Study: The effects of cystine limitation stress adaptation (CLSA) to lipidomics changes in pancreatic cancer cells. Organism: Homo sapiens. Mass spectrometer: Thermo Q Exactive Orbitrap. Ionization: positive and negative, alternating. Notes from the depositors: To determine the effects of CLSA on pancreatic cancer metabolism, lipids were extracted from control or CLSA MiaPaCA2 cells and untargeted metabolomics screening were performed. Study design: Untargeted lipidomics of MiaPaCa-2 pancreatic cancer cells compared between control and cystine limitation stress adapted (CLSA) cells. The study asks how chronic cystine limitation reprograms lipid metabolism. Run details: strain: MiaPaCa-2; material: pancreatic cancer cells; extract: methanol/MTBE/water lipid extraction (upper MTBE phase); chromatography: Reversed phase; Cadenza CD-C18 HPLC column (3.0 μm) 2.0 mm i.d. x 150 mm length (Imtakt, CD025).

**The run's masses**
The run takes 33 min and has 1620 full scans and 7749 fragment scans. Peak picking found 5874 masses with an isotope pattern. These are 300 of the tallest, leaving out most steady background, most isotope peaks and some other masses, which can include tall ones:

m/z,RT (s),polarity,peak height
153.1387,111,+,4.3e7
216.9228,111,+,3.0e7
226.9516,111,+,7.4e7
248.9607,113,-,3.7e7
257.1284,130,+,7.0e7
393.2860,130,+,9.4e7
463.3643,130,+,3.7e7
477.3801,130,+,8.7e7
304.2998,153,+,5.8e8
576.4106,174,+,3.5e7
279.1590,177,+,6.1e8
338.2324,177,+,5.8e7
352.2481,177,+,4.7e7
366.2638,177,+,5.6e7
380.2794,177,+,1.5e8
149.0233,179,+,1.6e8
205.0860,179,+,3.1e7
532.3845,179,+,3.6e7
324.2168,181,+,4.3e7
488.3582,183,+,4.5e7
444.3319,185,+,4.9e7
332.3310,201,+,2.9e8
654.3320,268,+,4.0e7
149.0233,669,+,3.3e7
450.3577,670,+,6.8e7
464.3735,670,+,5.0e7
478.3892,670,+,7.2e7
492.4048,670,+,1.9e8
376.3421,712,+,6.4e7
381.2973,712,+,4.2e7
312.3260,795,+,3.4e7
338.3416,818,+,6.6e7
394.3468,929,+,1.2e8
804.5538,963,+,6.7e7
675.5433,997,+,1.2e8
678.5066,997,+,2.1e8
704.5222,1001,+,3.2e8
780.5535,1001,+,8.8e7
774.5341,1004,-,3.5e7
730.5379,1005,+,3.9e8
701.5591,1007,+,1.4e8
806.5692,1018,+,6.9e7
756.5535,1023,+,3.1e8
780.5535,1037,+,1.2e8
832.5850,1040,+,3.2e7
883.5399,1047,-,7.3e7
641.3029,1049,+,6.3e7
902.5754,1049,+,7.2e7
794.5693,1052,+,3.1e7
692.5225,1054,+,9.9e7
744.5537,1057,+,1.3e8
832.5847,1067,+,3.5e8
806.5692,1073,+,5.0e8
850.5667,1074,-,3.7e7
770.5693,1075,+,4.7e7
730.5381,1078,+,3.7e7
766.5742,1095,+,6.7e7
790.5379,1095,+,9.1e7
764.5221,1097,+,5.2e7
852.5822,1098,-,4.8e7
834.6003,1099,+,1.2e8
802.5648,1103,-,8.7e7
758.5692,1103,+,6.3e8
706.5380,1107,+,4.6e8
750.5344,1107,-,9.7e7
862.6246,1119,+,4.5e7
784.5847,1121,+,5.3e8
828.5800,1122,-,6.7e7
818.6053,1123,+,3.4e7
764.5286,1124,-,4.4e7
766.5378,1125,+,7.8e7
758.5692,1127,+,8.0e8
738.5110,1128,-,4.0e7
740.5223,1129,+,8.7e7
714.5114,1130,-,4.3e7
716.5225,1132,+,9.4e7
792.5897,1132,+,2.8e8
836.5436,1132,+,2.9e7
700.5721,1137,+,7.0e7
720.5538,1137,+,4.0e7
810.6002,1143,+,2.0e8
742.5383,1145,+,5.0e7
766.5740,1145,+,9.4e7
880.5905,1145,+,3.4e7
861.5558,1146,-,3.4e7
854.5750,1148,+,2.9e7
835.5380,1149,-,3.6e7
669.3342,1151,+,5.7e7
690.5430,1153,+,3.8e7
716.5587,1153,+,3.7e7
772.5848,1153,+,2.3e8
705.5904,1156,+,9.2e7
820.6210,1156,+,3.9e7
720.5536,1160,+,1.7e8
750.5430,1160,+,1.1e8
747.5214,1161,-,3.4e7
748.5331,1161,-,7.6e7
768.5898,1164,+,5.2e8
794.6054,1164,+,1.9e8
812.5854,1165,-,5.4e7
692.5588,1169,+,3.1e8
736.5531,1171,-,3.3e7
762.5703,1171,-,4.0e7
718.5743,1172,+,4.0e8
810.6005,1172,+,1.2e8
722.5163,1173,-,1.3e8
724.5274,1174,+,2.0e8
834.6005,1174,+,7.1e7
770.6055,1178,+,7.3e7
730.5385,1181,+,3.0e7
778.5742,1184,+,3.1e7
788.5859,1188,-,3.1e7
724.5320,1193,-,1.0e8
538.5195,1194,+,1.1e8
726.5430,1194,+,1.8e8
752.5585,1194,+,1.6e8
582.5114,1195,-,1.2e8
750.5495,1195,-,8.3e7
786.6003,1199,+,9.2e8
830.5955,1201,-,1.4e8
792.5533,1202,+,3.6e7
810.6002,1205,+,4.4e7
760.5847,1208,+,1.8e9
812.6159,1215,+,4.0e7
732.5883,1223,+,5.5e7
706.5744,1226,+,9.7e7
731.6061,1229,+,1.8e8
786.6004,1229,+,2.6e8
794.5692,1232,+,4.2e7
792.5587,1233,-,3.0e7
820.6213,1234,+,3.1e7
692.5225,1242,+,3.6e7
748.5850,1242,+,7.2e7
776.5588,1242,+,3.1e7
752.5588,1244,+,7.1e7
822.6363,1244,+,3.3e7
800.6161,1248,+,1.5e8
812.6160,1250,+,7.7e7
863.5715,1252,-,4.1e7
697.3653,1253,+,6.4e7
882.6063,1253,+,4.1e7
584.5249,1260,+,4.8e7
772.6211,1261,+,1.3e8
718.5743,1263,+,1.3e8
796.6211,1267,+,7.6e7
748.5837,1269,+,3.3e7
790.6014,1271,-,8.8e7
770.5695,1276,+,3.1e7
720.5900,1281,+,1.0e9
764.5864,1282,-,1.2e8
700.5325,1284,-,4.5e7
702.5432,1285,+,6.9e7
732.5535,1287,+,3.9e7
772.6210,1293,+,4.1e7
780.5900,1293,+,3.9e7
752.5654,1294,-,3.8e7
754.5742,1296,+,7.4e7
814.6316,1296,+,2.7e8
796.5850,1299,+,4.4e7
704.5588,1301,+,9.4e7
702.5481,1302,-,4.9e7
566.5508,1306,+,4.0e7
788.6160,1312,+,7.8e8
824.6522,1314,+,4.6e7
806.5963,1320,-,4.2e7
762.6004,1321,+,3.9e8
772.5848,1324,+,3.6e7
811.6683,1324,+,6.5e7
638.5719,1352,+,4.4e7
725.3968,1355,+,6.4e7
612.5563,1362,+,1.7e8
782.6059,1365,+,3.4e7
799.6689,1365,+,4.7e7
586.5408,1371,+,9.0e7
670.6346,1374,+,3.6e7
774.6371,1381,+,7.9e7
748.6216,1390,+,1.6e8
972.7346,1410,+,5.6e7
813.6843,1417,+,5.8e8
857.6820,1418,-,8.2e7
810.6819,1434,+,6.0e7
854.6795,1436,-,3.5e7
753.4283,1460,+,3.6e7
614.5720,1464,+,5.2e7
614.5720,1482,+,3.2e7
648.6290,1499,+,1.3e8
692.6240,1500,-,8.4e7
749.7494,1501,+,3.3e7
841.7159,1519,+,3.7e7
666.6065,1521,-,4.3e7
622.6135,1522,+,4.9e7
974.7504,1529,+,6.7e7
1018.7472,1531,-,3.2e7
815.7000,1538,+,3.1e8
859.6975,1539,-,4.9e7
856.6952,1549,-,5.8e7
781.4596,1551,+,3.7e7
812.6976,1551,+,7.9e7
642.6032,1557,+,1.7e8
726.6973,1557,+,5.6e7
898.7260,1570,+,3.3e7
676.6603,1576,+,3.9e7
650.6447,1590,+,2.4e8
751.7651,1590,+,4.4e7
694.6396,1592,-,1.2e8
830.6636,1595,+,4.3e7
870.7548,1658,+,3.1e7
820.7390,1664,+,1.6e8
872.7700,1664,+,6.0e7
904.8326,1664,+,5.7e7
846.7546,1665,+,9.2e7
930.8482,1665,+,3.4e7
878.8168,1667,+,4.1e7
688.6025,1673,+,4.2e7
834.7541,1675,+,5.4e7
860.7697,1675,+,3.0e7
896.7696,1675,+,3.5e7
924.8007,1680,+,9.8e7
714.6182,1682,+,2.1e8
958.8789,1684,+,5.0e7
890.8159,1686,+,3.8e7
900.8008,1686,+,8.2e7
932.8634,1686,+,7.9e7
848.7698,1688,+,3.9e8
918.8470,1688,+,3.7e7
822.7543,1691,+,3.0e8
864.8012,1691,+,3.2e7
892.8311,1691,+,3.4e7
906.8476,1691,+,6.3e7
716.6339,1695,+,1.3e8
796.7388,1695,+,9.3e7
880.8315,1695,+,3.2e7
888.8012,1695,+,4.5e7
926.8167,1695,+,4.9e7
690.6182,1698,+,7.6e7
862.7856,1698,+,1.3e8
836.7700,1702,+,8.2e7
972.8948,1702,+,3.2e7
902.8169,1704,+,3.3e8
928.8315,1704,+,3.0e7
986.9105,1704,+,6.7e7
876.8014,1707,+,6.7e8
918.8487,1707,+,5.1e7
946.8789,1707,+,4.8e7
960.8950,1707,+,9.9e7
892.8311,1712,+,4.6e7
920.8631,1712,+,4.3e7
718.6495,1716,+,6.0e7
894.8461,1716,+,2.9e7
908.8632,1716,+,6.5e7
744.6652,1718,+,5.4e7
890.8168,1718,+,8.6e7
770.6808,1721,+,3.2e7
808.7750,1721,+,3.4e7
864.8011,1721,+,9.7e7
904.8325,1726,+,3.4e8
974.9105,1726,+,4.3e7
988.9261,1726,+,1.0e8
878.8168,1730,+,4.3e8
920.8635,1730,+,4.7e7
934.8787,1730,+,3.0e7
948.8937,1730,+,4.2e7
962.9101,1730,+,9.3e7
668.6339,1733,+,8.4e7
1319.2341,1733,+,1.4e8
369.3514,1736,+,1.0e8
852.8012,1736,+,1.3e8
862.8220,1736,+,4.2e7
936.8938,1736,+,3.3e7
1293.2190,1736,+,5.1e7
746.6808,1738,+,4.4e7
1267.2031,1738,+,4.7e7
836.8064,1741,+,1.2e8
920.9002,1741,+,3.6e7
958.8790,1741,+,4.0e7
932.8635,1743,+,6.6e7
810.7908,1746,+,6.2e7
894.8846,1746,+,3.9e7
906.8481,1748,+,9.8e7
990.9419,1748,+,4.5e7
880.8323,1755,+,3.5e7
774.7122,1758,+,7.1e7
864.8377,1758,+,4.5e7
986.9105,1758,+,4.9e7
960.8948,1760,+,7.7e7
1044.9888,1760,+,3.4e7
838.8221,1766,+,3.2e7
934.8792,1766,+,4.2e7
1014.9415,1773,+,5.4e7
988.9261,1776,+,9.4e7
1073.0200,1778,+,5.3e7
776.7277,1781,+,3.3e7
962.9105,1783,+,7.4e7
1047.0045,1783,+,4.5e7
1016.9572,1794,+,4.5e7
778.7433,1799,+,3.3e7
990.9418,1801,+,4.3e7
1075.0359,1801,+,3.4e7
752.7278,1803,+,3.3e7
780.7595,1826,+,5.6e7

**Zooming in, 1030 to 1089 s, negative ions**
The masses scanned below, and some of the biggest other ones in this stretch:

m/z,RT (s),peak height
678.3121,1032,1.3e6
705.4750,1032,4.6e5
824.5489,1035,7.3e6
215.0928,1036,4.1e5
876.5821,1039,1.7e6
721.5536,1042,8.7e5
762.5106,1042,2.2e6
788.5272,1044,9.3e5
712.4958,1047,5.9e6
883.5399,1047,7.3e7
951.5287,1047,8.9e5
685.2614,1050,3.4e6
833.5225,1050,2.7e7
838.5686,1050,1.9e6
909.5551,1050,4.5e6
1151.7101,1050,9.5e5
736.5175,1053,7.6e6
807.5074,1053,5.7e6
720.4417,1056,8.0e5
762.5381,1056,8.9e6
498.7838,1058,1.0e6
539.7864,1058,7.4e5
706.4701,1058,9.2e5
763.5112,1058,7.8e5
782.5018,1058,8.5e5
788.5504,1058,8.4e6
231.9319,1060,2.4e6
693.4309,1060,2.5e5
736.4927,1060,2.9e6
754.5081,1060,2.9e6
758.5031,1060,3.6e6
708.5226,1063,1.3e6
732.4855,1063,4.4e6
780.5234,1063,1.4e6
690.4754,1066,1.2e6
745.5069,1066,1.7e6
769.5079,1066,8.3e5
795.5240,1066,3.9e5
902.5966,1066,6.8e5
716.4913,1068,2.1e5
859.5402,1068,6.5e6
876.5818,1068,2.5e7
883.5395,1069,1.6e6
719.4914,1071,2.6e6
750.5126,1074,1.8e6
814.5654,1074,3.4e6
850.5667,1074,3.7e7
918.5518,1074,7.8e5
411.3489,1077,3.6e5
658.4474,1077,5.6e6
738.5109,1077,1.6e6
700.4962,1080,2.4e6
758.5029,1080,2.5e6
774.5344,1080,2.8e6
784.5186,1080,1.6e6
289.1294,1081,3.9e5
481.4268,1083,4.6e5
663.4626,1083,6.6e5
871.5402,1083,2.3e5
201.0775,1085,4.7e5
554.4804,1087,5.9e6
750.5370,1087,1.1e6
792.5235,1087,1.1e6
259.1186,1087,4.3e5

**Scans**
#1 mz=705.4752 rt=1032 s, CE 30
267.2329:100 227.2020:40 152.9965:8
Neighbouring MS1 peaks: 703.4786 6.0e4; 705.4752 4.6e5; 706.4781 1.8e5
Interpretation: Level 3: PG 14:0_17:1 | C37H71O10P | [M-H]-.
Assigned peaks: 267.2329 C17H31O2-; 227.2020 C14H27O2-; 152.9965 C3H6O5P-

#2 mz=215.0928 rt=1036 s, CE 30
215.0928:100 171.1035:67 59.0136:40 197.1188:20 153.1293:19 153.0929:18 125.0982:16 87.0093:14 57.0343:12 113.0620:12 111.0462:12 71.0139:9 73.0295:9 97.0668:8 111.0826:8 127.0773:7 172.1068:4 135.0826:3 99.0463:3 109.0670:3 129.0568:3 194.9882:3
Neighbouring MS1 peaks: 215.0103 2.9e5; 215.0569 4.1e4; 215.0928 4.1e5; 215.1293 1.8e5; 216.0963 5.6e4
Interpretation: Ion formula probably C10H15O5-. The spectrum may be mixed.
Assigned peaks: 215.0928 C10H15O5- precursor; 171.1035 C9H15O3- loss of CO2; 153.0929 C9H13O2- loss of CH2O3; 135.0826 C9H11O- loss of CH4O4; 127.0773 C7H11O2- loss of C3H4O3; 125.0982 C8H13O- loss of C2H2O4; 111.0826 C7H11O-; 111.0462 C6H7O2-; 97.0668 C6H9O-; 87.0093 C3H3O3-; 73.0295 C3H5O2-; 71.0139 C3H3O2-; 59.0136 C2H3O2-; 57.0343 C3H5O-

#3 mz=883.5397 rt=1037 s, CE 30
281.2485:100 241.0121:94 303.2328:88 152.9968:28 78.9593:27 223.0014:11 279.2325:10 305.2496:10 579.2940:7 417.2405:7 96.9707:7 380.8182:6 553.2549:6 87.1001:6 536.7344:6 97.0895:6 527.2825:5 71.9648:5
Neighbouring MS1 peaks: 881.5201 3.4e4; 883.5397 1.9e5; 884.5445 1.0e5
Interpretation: Likely formula C47H81O13P ([M-H]-, ion C47H80O13P-).
Assigned peaks: 579.2940 C27H48O11P-; 417.2405 C21H38O6P-; 305.2496 C20H33O2-; 303.2328 C20H31O2-; 281.2485 C18H33O2-; 279.2325 C18H31O2-; 241.0121 C6H10O8P-; 223.0014 C6H8O7P-; 152.9968 C3H6O5P-; 78.9593 O3P-

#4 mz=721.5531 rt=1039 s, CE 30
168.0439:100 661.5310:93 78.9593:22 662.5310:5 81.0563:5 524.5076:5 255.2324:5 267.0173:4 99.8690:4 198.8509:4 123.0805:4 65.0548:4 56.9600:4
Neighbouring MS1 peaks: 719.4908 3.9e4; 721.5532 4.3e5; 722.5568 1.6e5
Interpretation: SM 32:0;O2, C37H77N2O6P, [M+HCOO]-; sphingomyelin by its class-specific fragments. Only the total of carbons and double bonds is known.
Assigned peaks: 661.5310 C36H74N2O6P- loss of C2H4O2; 255.2324 C16H31O2-; 168.0439 C4H11NO4P-; 78.9593 O3P-

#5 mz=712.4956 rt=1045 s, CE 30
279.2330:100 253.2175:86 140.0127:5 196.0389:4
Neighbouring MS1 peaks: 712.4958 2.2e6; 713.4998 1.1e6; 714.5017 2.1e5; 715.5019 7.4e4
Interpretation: [M-H]- of PE 16:1_18:2, C39H72NO8P (rule-based lipid annotation). Double-bond positions are not determined.
Assigned peaks: 279.2330 C18H31O2-; 253.2175 C16H29O2-; 140.0127 C2H7NO4P-

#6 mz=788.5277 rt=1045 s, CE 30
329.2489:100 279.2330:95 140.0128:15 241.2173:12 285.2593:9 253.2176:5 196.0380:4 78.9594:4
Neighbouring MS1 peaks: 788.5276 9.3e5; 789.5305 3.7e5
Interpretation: Lipid: PE 18:2_22:5 (C45H76NO8P, [M-H]-). Chain lengths come from the fragments; sn-positions and double-bond positions are open.
Assigned peaks: 329.2489 C22H33O2-; 285.2593 C21H33-; 279.2330 C18H31O2-; 253.2176 C16H29O2-; 241.2173 C15H29O2-; 196.0380 C5H11NO5P-; 140.0128 C2H7NO4P-; 78.9594 O3P-

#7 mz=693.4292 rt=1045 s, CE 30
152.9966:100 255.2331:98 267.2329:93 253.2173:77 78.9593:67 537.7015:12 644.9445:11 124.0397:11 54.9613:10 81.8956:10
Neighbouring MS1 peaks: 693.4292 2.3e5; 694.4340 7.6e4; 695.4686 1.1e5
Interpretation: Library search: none. Tentative formulas, best first: C42H62O6P-, score 0.70. If right, neutral C42H63O6P, [M-H]-. If C42H62O6P-: assigned product ions: 267.2329 C17H31O2-, 255.2331 C16H31O2-, 253.2173 C16H29O2-, 152.9966 C3H6O5P-, 78.9593 O3P-.

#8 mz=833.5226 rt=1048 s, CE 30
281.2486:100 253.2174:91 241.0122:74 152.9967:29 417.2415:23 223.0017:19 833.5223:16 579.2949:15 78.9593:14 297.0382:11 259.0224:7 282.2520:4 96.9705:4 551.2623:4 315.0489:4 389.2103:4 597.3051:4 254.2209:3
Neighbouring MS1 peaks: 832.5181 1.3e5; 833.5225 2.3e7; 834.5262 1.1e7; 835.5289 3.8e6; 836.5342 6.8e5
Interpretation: Level 3: PI 16:1_18:1 | C43H79O13P | [M-H]-.
Assigned peaks: 833.5223 C43H78O13P- precursor; 579.2949 C27H48O11P-; 551.2623 C25H44O11P-; 417.2415 C21H38O6P-; 297.0382 C9H14O9P-; 281.2486 C18H33O2-; 259.0224 C6H12O9P-; 253.2174 C16H29O2-; 241.0122 C6H10O8P-; 223.0017 C6H8O7P-; 152.9967 C3H6O5P-; 96.9705 H2O4P-; 78.9593 O3P-

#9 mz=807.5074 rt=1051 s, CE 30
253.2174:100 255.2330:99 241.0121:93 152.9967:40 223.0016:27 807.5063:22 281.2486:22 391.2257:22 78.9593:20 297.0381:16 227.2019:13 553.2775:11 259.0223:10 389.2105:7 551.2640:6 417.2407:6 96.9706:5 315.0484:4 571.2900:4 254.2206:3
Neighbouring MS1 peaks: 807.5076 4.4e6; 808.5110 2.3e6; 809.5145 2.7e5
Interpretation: PI 16:0_16:1, C41H77O13P, [M-H]-; phosphatidylinositol by its class-specific fragments. Double-bond positions are not determined.
Assigned peaks: 807.5063 C41H76O13P- precursor; 553.2775 C25H46O11P-; 551.2640 C25H44O11P-; 417.2407 C21H38O6P-; 391.2257 C19H36O6P-; 389.2105 C19H34O6P-; 315.0484 C9H16O10P-; 297.0381 C9H14O9P-; 281.2486 C18H33O2-; 259.0223 C6H12O9P-; 255.2330 C16H31O2-; 253.2174 C16H29O2-; 241.0121 C6H10O8P-; 227.2019 C14H27O2-; 223.0016 C6H8O7P-; 152.9967 C3H6O5P-; 96.9706 H2O4P-; 78.9593 O3P-

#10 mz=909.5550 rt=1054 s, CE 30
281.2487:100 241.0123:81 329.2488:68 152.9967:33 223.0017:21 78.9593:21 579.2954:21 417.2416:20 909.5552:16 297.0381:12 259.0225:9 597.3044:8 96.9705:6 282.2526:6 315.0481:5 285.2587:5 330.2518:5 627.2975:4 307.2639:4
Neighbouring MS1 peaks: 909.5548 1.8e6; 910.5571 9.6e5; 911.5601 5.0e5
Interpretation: phosphatidylinositol; PI 18:1_22:5; C49H83O13P; [M-H]-.
Assigned peaks: 909.5552 C49H82O13P- precursor; 597.3044 C27H50O12P-; 579.2954 C27H48O11P-; 417.2416 C21H38O6P-; 329.2488 C22H33O2-; 315.0481 C9H16O10P-; 297.0381 C9H14O9P-; 285.2587 C21H33-; 281.2487 C18H33O2-; 259.0225 C6H12O9P-; 241.0123 C6H10O8P-; 223.0017 C6H8O7P-; 152.9967 C3H6O5P-; 96.9705 H2O4P-; 78.9593 O3P-

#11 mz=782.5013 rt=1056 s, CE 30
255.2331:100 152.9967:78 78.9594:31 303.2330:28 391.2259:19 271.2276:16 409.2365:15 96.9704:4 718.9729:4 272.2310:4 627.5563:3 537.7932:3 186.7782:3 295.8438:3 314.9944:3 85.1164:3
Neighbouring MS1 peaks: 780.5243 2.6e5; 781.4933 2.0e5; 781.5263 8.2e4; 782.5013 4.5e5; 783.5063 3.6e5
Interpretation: Likely formula C42H74NO10P ([M-H]-, ion C42H73NO10P-). Likely class: Glycerophospholipids.
Assigned peaks: 409.2365 C19H38O7P-; 391.2259 C19H36O6P-; 303.2330 C20H31O2-; 271.2276 C16H31O3-; 255.2331 C16H31O2-; 152.9967 C3H6O5P-; 96.9704 H2O4P-; 78.9594 O3P-

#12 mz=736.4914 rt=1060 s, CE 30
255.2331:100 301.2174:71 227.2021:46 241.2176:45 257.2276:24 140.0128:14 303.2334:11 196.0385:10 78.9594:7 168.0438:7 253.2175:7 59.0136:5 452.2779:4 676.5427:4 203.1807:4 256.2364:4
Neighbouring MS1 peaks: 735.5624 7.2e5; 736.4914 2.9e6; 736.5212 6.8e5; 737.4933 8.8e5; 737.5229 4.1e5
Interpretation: PE 16:0_20:5, C41H72NO8P, [M-H]-; phosphatidylethanolamine by its class-specific fragments. Chain lengths come from the fragments; sn-positions and double-bond positions are open.
Assigned peaks: 452.2779 C21H43NO7P-; 303.2334 C20H31O2-; 301.2174 C20H29O2-; 257.2276 C19H29-; 255.2331 C16H31O2-; 253.2175 C16H29O2-; 241.2176 C15H29O2-; 227.2021 C14H27O2-; 203.1807 C15H23-; 196.0385 C5H11NO5P-; 168.0438 C4H11NO4P-; 140.0128 C2H7NO4P-; 78.9594 O3P-; 59.0136 C2H3O2-

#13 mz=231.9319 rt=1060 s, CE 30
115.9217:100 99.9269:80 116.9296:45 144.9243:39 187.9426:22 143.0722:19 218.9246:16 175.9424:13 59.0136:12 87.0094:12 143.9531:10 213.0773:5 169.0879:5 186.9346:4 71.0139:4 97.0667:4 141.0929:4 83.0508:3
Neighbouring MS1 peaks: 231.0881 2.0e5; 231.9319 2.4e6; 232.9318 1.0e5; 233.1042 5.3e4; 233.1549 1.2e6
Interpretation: Likely inorganic or metal-containing ion.

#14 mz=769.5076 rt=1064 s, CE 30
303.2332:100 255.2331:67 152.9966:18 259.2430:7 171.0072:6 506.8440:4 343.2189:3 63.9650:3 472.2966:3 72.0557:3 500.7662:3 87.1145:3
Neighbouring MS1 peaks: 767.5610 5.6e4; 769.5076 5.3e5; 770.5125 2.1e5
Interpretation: Likely formula C42H75O10P ([M-H]-, ion C42H74O10P-).
Assigned peaks: 303.2332 C20H31O2-; 259.2430 C19H31-; 255.2331 C16H31O2-; 171.0072 C3H8O6P-; 152.9966 C3H6O5P-

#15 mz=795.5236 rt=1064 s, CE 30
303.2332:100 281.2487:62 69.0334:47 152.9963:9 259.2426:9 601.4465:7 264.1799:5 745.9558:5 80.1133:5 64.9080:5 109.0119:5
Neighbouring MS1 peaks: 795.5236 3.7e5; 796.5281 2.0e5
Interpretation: Likely formula C44H77O10P ([M-H]-, ion C44H76O10P-). Likely class: Glycerophospholipids.
Assigned peaks: 303.2332 C20H31O2-; 281.2487 C18H33O2-; 259.2426 C19H31-; 152.9963 C3H6O5P-

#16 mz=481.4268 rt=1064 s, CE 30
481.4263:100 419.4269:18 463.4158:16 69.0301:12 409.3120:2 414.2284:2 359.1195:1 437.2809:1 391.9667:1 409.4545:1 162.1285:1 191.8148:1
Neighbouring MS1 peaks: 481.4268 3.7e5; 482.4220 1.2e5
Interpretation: Composition C30H57O4-; not identified further.
Candidates for C30H58O4 [M-H]-, with the chance of each: Equisetolic acid, O=C(O)CCCCCCCCCCCCCCCCCCCCCCCCCCCCC(=O)O, p=0.22; 2-ethyl-2,3-dihexylhexadecanedioic acid, CCCCCCC(CCCCCCCCCCCCC(=O)O)C(CC)(CCCCCC)C(=O)O, p=0.12; 13,14-Dimethyloctacosanedioic acid, CC(CCCCCCCCCCCCCC(=O)O)C(C)CCCCCCCCCCCC(=O)O, p=0.10; other, p=0.56
Assigned peaks: 481.4263 C30H57O4- precursor; 463.4158 C30H55O3- loss of H2O; 419.4269 C29H55O- loss of CH2O3

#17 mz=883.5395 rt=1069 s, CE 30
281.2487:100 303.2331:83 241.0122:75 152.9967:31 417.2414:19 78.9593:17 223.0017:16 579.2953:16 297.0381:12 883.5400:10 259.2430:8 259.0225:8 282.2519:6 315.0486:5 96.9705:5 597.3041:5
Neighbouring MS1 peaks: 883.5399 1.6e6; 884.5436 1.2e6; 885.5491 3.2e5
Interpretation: Likely formula C47H81O13P ([M-H]-, ion C47H80O13P-).
Assigned peaks: 883.5400 C47H80O13P- precursor; 597.3041 C27H50O12P-; 579.2953 C27H48O11P-; 417.2414 C21H38O6P-; 315.0486 C9H16O10P-; 303.2331 C20H31O2-; 297.0381 C9H14O9P-; 281.2487 C18H33O2-; 259.2430 C19H31-; 259.0225 C6H12O9P-; 241.0122 C6H10O8P-; 223.0017 C6H8O7P-; 152.9967 C3H6O5P-; 96.9705 H2O4P-; 78.9593 O3P-

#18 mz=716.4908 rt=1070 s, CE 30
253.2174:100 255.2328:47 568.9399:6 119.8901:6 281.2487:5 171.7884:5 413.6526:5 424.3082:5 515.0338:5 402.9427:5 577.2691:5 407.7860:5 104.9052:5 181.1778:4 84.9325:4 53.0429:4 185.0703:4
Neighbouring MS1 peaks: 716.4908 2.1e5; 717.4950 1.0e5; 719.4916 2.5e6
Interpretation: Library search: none. Tentative formulas, best first: C45H66NO6-, score 0.58. If right, neutral C45H67NO6, [M-H]-. If C45H66NO6-: assigned product ions: 424.3082 C24H42NO5-, 281.2487 C18H33O2-, 255.2328 C16H31O2-, 253.2174 C16H29O2-.

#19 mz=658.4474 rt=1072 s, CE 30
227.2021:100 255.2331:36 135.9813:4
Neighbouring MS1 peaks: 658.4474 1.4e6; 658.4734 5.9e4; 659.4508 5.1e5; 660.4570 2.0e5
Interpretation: Probably PE 30:2, C35H66NO8P, as [M-H]-.
Assigned peaks: 255.2331 C16H31O2-; 227.2021 C14H27O2-; 135.9813 C2H3NO4P-

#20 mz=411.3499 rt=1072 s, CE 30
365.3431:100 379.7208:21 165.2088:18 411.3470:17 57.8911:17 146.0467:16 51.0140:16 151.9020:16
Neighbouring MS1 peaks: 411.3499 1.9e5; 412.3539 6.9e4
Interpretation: Composition C25H47O4-; not identified further. A better scan would help confirm this.

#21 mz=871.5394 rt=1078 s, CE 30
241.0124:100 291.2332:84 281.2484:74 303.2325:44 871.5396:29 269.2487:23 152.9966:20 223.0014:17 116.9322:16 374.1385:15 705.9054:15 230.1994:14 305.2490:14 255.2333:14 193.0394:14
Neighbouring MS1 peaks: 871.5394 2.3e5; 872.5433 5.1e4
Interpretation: Likely formula C46H81O13P ([M-H]-, ion C46H80O13P-).
Assigned peaks: 871.5396 C46H80O13P- precursor; 374.1385 C20H22O7-•; 305.2490 C20H33O2-; 303.2325 C20H31O2-; 291.2332 C19H31O2-; 281.2484 C18H33O2-; 269.2487 C17H33O2-; 255.2333 C16H31O2-; 241.0124 C6H10O8P-; 223.0014 C6H8O7P-; 152.9966 C3H6O5P-

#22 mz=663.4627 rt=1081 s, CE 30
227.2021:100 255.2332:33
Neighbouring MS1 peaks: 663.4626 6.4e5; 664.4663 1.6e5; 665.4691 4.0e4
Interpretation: Likely formula C35H69O9P ([M-H]-, ion C35H68O9P-).
Candidates for C35H69O9P [M-H]-, with the chance of each: CCCCCCCCCCCCCC(=O)OCC(COP(=O)(O)OCC(O)CC)OC(=O)CCCCCCCCCCCCC, p=0.29; CCCCCCCCCCCCCC(=O)OCC(COP(C)(=O)OCC(O)CO)OC(=O)CCCCCCCCCCCCC, p=0.14; other, p=0.57
Assigned peaks: 255.2332 C16H31O2-; 227.2021 C14H27O2-

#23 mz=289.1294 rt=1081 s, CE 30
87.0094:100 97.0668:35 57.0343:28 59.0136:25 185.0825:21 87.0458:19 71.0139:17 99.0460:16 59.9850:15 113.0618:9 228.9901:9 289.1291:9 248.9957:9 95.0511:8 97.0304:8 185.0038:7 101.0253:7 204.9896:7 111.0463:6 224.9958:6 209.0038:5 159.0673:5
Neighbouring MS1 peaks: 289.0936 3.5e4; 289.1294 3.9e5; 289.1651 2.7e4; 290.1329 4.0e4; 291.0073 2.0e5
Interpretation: Ion formula probably C13H21O7-.
Assigned peaks: 289.1291 C13H21O7- precursor; 185.0825 C9H13O4-; 159.0673 C7H11O4-; 113.0618 C6H9O2-; 101.0253 C4H5O3-; 99.0460 C5H7O2-; 97.0668 C6H9O-; 97.0304 C5H5O2-; 95.0511 C6H7O-; 87.0458 C4H7O2-; 87.0094 C3H3O3-; 71.0139 C3H3O2-; 59.0136 C2H3O2-; 57.0343 C3H5O-

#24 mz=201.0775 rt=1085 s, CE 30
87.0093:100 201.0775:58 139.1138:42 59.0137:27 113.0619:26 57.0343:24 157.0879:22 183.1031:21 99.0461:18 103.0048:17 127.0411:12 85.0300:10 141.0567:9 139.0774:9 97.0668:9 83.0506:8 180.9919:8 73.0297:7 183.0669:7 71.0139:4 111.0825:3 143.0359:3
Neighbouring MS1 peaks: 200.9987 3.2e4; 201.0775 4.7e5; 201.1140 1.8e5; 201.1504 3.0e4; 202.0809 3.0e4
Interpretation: Ion formula probably C9H13O5-.
Assigned peaks: 201.0775 C9H13O5- precursor; 183.0669 C9H11O4- loss of H2O; 157.0879 C8H13O3- loss of CO2; 141.0567 C7H9O3- loss of C2H4O2; 139.0774 C8H11O2- loss of CH2O3; 127.0411 C6H7O3- loss of C3H6O2; 99.0461 C5H7O2-; 97.0668 C6H9O-; 87.0093 C3H3O3-; 85.0300 C4H5O2-; 83.0506 C5H7O-; 73.0297 C3H5O2-; 71.0139 C3H3O2-; 59.0137 C2H3O2-; 57.0343 C3H5O-

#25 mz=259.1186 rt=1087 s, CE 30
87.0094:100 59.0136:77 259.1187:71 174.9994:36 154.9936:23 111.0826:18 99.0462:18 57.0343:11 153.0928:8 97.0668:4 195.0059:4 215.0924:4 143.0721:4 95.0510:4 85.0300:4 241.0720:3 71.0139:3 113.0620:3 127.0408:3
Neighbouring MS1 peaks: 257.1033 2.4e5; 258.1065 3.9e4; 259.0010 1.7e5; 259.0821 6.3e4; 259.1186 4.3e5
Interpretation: Ion formula probably C12H19O6-.
Assigned peaks: 259.1187 C12H19O6- precursor; 153.0928 C9H13O2-; 111.0826 C7H11O-; 99.0462 C5H7O2-; 97.0668 C6H9O-; 87.0094 C3H3O3-; 59.0136 C2H3O2-; 57.0343 C3H5O-

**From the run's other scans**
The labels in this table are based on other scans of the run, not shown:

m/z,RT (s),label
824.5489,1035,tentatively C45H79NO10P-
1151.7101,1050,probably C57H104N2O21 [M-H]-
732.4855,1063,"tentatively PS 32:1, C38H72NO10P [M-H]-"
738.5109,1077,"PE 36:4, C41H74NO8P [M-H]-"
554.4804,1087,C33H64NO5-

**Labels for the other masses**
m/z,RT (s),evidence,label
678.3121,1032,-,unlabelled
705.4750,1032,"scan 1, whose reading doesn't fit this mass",unlabelled
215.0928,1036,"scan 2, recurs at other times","tentatively C10H15O5- (the spectrum may be mixed) (perhaps background, or a peak's tail)"
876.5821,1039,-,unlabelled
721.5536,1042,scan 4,"SM 32:0;O2, C37H77N2O6P [M+HCOO]-"
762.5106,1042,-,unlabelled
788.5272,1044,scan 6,"PE 18:2_22:5, C45H76NO8P [M-H]-"
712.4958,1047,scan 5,"PE 16:1_18:2, C39H72NO8P [M-H]-"
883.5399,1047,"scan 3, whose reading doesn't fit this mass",unlabelled
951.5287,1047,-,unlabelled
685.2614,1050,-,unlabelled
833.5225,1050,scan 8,"PI 16:1_18:1, C43H79O13P [M-H]-"
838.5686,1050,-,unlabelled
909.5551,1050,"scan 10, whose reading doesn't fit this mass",unlabelled
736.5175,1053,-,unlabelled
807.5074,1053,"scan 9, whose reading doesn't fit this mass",unlabelled
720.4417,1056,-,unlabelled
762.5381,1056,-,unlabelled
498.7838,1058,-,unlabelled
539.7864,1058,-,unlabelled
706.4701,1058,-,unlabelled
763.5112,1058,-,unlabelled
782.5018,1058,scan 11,probably C42H74NO10P [M-H]-
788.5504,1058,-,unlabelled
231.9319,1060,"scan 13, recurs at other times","probably an inorganic or metal-containing ion (perhaps background, or a peak's tail)"
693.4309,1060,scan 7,unlabelled
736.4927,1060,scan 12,"PE 16:0_20:5, C41H72NO8P [M-H]-"
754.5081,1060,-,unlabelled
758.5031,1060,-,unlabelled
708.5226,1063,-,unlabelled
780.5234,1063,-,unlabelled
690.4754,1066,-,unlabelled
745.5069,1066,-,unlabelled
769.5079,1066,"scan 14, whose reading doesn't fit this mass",unlabelled
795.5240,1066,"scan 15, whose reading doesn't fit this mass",unlabelled
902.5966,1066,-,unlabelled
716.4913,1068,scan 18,unlabelled
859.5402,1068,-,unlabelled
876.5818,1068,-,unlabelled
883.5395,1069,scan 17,probably C47H81O13P [M-H]-
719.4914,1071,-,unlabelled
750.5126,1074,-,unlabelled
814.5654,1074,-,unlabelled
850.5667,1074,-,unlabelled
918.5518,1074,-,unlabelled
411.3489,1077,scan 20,probably C25H47O4-
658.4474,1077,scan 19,"likely PE 30:2, C35H66NO8P [M-H]-"
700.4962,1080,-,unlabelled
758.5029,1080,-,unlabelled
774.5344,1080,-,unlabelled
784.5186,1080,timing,probably [M+HCOO]- of the molecule that gives 738.5109 (PE 36:4)
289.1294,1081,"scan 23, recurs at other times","tentatively C13H21O7- (perhaps background, or a peak's tail)"
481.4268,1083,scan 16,C30H57O4-
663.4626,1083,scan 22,probably C35H69O9P [M-H]-
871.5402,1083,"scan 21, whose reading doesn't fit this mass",unlabelled
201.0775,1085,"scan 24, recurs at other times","tentatively C9H13O5- (perhaps background, or a peak's tail)"
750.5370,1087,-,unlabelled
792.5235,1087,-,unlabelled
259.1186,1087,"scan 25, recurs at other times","tentatively C12H19O6- (perhaps background, or a peak's tail)"

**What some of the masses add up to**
- At 1077 s, 2 masses probably come from one molecule, PE 36:4 (C41H74NO8P): 738.5109 [M-H]- and 784.5186 [M+HCOO]-.